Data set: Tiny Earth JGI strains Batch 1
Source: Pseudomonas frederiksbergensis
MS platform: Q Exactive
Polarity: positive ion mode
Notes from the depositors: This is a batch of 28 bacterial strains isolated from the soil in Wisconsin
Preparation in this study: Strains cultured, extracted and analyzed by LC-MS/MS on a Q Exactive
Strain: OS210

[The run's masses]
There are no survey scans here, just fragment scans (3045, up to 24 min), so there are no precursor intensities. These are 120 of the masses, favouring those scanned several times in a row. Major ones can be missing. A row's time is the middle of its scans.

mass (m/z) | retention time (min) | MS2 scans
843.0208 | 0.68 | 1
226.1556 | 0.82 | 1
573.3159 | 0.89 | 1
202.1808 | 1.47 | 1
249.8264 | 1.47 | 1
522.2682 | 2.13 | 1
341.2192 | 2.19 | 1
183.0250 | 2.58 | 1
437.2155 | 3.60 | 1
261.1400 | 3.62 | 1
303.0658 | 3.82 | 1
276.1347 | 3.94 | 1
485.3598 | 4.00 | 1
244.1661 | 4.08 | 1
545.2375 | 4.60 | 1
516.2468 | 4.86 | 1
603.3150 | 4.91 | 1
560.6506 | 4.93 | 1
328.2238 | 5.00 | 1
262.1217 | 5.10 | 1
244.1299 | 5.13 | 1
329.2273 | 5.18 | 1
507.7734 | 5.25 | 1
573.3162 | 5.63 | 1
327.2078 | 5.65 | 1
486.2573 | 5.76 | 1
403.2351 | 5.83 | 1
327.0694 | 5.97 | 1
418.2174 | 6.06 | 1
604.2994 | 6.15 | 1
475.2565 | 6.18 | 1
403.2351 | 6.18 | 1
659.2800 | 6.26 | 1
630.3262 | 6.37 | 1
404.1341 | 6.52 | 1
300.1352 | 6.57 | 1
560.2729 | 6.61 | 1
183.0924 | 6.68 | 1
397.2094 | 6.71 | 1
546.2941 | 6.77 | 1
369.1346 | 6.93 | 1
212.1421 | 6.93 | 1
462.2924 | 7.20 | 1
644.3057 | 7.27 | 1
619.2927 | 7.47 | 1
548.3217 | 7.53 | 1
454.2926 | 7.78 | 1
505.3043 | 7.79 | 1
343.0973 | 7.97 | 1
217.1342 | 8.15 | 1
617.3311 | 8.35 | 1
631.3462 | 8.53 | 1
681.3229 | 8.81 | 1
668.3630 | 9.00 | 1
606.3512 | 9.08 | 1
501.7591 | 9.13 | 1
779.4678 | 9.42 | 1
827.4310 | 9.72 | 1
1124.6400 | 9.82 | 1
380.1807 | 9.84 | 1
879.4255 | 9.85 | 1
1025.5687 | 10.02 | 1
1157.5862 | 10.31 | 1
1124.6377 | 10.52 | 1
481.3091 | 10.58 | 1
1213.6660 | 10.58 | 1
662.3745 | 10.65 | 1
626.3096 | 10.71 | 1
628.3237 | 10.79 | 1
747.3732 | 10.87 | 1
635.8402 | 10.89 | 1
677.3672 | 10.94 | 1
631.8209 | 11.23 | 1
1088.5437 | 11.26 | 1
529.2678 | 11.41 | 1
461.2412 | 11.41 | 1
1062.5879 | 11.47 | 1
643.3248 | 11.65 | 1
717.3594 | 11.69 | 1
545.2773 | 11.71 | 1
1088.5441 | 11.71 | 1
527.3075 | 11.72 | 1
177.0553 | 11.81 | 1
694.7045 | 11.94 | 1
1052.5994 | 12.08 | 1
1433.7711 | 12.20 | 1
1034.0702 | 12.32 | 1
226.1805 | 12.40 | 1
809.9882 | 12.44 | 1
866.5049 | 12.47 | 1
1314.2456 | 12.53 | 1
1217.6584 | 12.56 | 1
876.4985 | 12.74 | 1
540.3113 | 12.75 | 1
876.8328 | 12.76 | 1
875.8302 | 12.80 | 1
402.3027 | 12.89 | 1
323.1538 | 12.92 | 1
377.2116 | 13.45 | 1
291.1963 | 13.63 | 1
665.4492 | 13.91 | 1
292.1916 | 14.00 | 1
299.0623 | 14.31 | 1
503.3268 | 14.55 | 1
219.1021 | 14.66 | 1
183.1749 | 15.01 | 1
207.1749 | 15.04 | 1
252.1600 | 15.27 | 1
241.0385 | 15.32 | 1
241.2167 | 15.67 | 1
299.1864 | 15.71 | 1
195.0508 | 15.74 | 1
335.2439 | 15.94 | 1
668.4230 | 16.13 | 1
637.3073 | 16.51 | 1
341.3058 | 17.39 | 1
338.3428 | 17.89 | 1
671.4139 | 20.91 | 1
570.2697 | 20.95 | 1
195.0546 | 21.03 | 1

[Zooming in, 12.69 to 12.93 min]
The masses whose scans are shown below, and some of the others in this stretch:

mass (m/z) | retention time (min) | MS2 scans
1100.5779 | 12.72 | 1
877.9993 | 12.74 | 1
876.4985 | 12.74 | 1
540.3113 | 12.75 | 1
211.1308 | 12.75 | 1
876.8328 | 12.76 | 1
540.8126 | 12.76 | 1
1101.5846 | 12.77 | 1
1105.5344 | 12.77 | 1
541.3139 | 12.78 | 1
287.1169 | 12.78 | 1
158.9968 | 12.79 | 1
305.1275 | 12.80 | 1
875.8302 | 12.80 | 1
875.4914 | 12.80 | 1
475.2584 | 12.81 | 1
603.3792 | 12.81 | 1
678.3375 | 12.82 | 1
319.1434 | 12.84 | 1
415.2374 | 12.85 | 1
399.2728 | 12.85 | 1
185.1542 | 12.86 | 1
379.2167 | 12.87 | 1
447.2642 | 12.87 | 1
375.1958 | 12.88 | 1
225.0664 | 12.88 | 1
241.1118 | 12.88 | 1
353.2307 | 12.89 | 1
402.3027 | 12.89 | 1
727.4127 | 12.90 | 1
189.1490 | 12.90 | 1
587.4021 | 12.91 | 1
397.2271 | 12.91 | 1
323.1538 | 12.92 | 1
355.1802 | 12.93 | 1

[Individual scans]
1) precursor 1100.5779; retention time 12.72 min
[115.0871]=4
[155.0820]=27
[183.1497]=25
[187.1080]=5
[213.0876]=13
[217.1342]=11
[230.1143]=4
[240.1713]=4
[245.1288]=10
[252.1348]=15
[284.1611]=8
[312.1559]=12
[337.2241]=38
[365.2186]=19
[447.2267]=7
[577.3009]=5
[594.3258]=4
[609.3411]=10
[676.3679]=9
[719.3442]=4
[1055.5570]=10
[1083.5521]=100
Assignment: [M+H]+ of C55H77N11O13; a weak lead is CCC(C)C(NC(=O)C1CCCN1C(=O)CNC(=O)C1CCCN1C(=O)C(Cc1ccccc1)NC(=O)C1CCCN1C(=O)C(Cc1ccc(O)cc1)NC(=O)C(N)C(C)C)C(=O)N1CCCC1C(=O)NC(CC(N)=O)C(=O)O or something close to it. Class: Carboxylic acids and derivatives. A better scan would help confirm this.
Ranked candidates for C55H77N11O13 [M+H]+:
- CCC(C)C(NC(=O)C1CCCN1C(=O)CNC(=O)C1CCCN1C(=O)C(Cc1ccccc1)NC(=O)C1CCCN1C(=O)C(Cc1ccc(O)cc1)NC(=O)C(N)C(C)C)C(=O)N1CCCC1C(=O)NC(CC(N)=O)C(=O)O: 0.28
- none of these: 0.72
Assigned peaks:
- m/z 155.0820 C7H11N2O2+
- m/z 183.1497 C10H19N2O+
- m/z 187.1080 C8H15N2O3+
- m/z 213.0876 C9H13N2O4+
- m/z 217.1342 C13H17N2O+
- m/z 230.1143 C9H16N3O4+
- m/z 245.1288 C14H17N2O2+
- m/z 252.1348 C12H18N3O3+
- m/z 284.1611 C13H22N3O4+
- m/z 312.1559 C14H22N3O5+
- m/z 365.2186 C17H33O8+
- m/z 1055.5570 C54H75N10O12+
- m/z 1083.5521 C55H75N10O13+

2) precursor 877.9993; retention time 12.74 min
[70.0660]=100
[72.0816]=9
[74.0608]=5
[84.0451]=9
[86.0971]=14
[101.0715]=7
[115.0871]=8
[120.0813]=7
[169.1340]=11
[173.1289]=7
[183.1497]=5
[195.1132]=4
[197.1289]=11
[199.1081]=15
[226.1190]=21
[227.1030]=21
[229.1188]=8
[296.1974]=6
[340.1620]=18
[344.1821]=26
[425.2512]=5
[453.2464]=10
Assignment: Low-mass fragments fit 173.1289 C8H17N2O2+, 169.1340 C9H17N2O+, 120.0813 C8H10N+, 115.0871 C5H11N2O+, 101.0715 C4H9N2O+, 86.0971 C5H12N+, 84.0451 C4H6NO+.

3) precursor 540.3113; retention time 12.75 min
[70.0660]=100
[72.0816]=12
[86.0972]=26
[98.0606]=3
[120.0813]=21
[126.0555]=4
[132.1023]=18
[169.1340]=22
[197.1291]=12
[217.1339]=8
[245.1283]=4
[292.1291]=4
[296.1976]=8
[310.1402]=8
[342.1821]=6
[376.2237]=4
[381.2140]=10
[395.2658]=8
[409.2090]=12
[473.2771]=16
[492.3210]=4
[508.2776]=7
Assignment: Low-mass fragments fit 169.1340 C9H17N2O+, 132.1023 C6H14NO2+, 120.0813 C8H10N+, 86.0972 C5H12N+. Often a marker: 120.0813 (phenylalanine immonium), 86.0972 (leucine or isoleucine immonium); isomers are possible.

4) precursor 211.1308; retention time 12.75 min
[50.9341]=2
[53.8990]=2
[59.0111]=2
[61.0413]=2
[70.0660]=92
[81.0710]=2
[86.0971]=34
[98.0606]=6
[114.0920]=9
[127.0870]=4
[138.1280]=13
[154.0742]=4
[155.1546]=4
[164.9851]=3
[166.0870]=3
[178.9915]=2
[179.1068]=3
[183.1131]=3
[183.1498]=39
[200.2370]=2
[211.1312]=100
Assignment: Low-mass fragments fit 138.1280 C9H16N+, 86.0971 C5H12N+. Often a marker: 86.0971 (leucine or isoleucine immonium); isomers are possible.

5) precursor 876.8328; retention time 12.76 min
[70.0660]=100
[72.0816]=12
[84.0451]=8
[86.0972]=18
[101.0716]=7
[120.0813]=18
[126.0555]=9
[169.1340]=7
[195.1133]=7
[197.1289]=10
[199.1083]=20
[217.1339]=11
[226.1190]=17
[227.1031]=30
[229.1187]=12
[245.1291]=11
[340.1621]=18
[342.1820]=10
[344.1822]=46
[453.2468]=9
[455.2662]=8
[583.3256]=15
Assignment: Low-mass fragments fit 169.1340 C9H17N2O+, 126.0555 C6H8NO2+, 120.0813 C8H10N+, 101.0716 C4H9N2O+, 86.0972 C5H12N+, 84.0451 C4H6NO+. Often a marker: 120.0813 (phenylalanine immonium), 86.0972 (leucine or isoleucine immonium); isomers are possible.

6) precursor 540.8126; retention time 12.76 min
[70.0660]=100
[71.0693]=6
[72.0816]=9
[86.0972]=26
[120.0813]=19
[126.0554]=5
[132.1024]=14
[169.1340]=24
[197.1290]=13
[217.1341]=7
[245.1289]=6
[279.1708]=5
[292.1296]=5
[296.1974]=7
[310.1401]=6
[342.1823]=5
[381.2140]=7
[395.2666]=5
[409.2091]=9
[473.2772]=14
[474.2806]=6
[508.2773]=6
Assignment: Low-mass fragments fit 169.1340 C9H17N2O+, 132.1024 C6H14NO2+, 126.0554 C6H8NO2+, 120.0813 C8H10N+, 86.0972 C5H12N+. Often a marker: 120.0813 (phenylalanine immonium), 86.0972 (leucine or isoleucine immonium); isomers are possible.

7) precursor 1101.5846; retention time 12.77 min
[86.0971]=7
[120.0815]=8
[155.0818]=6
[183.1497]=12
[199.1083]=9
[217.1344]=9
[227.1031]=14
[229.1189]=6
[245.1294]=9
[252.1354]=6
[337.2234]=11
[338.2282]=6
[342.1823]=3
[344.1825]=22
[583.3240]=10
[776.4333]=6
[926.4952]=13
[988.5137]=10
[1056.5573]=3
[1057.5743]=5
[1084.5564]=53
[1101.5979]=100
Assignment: Best ion formula, uncertain: C55H78N11O13+. The selected precursor is its M+1 isotope peak.

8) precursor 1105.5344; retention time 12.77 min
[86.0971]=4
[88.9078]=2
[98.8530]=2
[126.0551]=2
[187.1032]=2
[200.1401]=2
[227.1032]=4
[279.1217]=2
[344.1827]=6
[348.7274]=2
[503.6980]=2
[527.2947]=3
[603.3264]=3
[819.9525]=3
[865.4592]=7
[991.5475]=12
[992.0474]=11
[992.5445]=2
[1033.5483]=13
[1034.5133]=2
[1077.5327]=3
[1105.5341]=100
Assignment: The ion is C55H74N10NaO13+. Another ion of the same compound would help confirm this.

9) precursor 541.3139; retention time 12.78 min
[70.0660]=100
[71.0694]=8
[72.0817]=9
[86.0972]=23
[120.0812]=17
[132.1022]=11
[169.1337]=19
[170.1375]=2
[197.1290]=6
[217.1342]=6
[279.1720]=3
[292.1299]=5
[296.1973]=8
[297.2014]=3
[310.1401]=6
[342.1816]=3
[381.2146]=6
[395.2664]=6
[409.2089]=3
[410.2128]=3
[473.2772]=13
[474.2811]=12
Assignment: Low-mass fragments fit 169.1337 C9H17N2O+, 132.1022 C6H14NO2+, 120.0812 C8H10N+, 86.0972 C5H12N+. Often a marker: 120.0812 (phenylalanine immonium), 86.0972 (leucine or isoleucine immonium); isomers are possible.

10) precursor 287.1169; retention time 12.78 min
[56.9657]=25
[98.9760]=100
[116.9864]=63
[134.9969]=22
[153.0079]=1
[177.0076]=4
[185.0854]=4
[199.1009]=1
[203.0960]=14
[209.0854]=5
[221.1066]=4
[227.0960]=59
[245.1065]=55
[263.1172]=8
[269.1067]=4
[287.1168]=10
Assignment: Probably not a sample metabolite as such: calcium adduct ion, CaC12H23O5+.

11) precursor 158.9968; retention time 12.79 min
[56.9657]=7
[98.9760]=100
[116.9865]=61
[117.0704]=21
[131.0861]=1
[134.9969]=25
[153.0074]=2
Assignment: Likely inorganic or metal-containing ion.

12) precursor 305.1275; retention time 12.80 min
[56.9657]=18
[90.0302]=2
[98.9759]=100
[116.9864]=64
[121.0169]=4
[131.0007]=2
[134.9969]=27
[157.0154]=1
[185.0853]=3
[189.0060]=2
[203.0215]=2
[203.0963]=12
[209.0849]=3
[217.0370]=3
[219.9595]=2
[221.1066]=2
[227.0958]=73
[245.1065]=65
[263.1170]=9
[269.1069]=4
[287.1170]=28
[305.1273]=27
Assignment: Probably not a sample metabolite as such: calcium adduct ion, CaC12H25O6+.

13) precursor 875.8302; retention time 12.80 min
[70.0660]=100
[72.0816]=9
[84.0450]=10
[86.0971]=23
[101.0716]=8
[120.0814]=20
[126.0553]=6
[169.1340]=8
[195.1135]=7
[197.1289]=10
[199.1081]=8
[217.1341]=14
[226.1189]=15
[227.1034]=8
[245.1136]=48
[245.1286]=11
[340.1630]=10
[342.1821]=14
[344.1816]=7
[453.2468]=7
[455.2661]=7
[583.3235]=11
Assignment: Low-mass fragments fit 169.1340 C9H17N2O+, 126.0553 C6H8NO2+, 120.0814 C8H10N+, 101.0716 C4H9N2O+, 86.0971 C5H12N+, 84.0450 C4H6NO+. Often a marker: 120.0814 (phenylalanine immonium), 86.0971 (leucine or isoleucine immonium); isomers are possible.

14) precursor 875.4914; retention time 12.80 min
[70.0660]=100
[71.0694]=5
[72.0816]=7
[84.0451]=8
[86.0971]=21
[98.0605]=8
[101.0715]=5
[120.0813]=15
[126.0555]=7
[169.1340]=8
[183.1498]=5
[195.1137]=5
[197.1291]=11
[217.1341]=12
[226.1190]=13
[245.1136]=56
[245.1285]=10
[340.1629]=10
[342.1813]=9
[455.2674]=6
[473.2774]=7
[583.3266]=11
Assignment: Low-mass fragments fit 169.1340 C9H17N2O+, 126.0555 C6H8NO2+, 120.0813 C8H10N+, 101.0715 C4H9N2O+, 98.0605 C5H8NO+, 86.0971 C5H12N+, 84.0451 C4H6NO+. Often a marker: 120.0813 (phenylalanine immonium), 86.0971 (leucine or isoleucine immonium); isomers are possible.

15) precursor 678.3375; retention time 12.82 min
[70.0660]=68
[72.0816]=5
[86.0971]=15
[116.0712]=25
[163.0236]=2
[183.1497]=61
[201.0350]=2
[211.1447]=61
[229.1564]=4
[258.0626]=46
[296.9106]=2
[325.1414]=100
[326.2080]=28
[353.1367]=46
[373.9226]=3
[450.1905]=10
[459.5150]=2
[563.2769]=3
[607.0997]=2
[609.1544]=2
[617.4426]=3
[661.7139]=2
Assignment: Low-mass fragments fit 116.0712 C5H10NO2+, 86.0971 C5H12N+. Often a marker: 86.0971 (leucine or isoleucine immonium); isomers are possible.

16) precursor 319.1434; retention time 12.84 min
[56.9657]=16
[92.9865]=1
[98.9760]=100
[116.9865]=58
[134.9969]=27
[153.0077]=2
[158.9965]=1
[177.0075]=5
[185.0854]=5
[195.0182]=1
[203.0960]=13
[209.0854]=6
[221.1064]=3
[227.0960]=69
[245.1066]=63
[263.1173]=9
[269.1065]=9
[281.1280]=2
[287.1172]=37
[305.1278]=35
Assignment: Probably not a sample metabolite as such: calcium adduct ion, CaC13H27O6+.

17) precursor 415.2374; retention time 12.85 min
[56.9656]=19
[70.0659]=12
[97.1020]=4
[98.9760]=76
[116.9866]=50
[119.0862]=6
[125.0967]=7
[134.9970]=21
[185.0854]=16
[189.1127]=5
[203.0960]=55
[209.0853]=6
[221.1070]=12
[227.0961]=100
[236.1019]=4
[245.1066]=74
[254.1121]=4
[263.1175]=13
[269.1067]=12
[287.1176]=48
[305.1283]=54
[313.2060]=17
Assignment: Low-mass fragments fit 125.0967 C8H13O+, 119.0862 C9H11+.

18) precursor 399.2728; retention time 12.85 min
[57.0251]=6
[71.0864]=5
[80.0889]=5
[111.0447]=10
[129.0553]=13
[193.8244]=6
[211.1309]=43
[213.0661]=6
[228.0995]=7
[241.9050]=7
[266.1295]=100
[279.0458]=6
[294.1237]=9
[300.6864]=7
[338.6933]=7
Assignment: The ion is C20H40NaO6+. Another ion of the same compound would help confirm this. Much of the strong signal is not assigned to this ion.

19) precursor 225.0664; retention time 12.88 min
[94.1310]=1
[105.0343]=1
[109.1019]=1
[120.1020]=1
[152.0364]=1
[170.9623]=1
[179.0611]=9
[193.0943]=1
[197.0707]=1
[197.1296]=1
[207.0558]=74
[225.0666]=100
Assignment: Likely phenazine-1-carboxylic acid, O=C(O)c1cccc2nc3ccccc3nc12 or a close isomer (C13H8N2O2, [M+H]+). Class: Diazanaphthalenes.
Ranked candidates for C13H8N2O2 [M+H]+:
- phenazine-1-carboxylic acid, O=C(O)c1cccc2nc3ccccc3nc12: 0.45
- none of these: 0.55
Assigned peaks:
- m/z 179.0611 C12H7N2+
- m/z 207.0558 C13H7N2O+
- m/z 225.0666 C13H9N2O2+ (precursor)

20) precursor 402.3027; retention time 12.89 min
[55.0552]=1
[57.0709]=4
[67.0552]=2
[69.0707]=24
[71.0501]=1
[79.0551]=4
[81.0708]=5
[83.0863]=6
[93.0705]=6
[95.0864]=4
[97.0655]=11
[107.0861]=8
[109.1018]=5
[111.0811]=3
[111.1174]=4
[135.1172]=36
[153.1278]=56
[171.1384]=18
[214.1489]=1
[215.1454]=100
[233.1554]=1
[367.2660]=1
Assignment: Low-mass fragments fit 171.1384 C10H19O2+, 153.1278 C10H17O+, 135.1172 C10H15+, 107.0861 C8H11+, 97.0655 C6H9O+, 93.0705 C7H9+, 83.0863 C6H11+.

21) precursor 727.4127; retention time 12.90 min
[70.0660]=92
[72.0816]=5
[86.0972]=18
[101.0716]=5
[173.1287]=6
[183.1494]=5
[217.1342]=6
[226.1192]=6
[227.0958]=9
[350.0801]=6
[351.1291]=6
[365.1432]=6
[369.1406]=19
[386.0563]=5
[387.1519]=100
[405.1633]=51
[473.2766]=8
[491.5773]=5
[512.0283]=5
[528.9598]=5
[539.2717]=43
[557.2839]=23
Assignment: Low-mass fragments fit 173.1287 C8H17N2O2+, 101.0716 C4H9N2O+, 86.0972 C5H12N+. Often a marker: 86.0972 (leucine or isoleucine immonium); isomers are possible.

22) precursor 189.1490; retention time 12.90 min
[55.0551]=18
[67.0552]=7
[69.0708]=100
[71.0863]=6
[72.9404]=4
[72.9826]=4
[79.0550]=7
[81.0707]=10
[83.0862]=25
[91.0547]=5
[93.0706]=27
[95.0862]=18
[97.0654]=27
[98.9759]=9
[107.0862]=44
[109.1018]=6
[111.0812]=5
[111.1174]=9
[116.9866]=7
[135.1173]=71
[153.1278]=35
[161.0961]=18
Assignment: C10H21O3+; most likely C10H20O3 as [M+H]+. No structure assigned.
Ranked candidates for C10H20O3 [M+H]+:
- 10-Hydroxydecanoic acid, O=C(O)CCCCCCCCCO: 0.06
- 3-Hydroxydecanoic acid, CCCCCCCC(O)CC(=O)O: 0.05
- none of these: 0.89
Assigned peaks:
- m/z 55.0551 C4H7+
- m/z 67.0552 C5H7+
- m/z 69.0708 C5H9+
- m/z 71.0863 C5H11+
- m/z 79.0550 C6H7+
- m/z 81.0707 C6H9+
- m/z 83.0862 C6H11+
- m/z 91.0547 C7H7+
- m/z 93.0706 C7H9+
- m/z 95.0862 C7H11+
- m/z 97.0654 C6H9O+
- m/z 107.0862 C8H11+
- m/z 109.1018 C8H13+
- m/z 111.0812 C7H11O+
- m/z 111.1174 C8H15+
- m/z 135.1173 C10H15+
- m/z 153.1278 C10H17O+

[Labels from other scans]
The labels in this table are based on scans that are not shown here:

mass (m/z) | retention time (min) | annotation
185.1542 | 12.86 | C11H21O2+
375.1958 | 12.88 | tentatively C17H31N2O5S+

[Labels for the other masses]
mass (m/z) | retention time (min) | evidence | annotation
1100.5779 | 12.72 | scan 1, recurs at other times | tentatively CCC(C)C(NC(=O)C1CCCN1C(=O)CNC(=O)C1CCCN1C(=O)C(Cc1ccccc1)NC(=O)C1CCCN1C(=O)C(Cc1ccc(O)cc1)NC(=O)C(N)C(C)C)C(=O)N1CCCC1C(=O)NC(CC(N)=O)C(=O)O or an isomer, C55H77N11O13 [M+H]+ (perhaps background, or a peak's tail)
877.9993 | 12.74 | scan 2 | unassigned
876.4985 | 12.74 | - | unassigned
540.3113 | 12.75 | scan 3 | unassigned
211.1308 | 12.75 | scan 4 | unassigned
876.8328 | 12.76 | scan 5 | unassigned
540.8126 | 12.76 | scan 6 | unassigned
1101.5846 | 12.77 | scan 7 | perhaps an isotope peak of C55H78N11O13+
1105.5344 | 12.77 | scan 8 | probably C55H74N10NaO13+
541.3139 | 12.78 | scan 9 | unassigned
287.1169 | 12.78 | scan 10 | probably a calcium adduct ion
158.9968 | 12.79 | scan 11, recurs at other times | probably an inorganic or metal-containing ion (perhaps background, or a peak's tail)
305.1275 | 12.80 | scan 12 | probably a calcium adduct ion
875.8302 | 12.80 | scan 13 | unassigned
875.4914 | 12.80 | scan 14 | unassigned
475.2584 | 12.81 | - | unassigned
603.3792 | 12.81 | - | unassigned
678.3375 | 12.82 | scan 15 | unassigned
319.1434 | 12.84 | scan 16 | probably a calcium adduct ion
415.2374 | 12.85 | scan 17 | unassigned
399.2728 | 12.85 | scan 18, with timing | probably [2M+Na]+ of the molecule that gives 189.1490 (C10H20O3)
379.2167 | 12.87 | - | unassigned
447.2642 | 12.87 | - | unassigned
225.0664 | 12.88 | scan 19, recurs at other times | likely phenazine-1-carboxylic acid or an isomer, C13H8N2O2 [M+H]+ (perhaps background, or a peak's tail)
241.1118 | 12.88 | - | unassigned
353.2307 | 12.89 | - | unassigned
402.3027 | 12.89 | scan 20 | unassigned
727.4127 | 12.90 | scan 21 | unassigned
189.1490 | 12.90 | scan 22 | probably C10H20O3 [M+H]+
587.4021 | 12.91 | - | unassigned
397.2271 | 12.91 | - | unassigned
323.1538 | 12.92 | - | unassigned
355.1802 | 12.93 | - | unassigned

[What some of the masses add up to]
- At 12.90 min, 2 masses probably come from one molecule, C10H20O3: 189.1490 [M+H]+ and 399.2728 [2M+Na]+.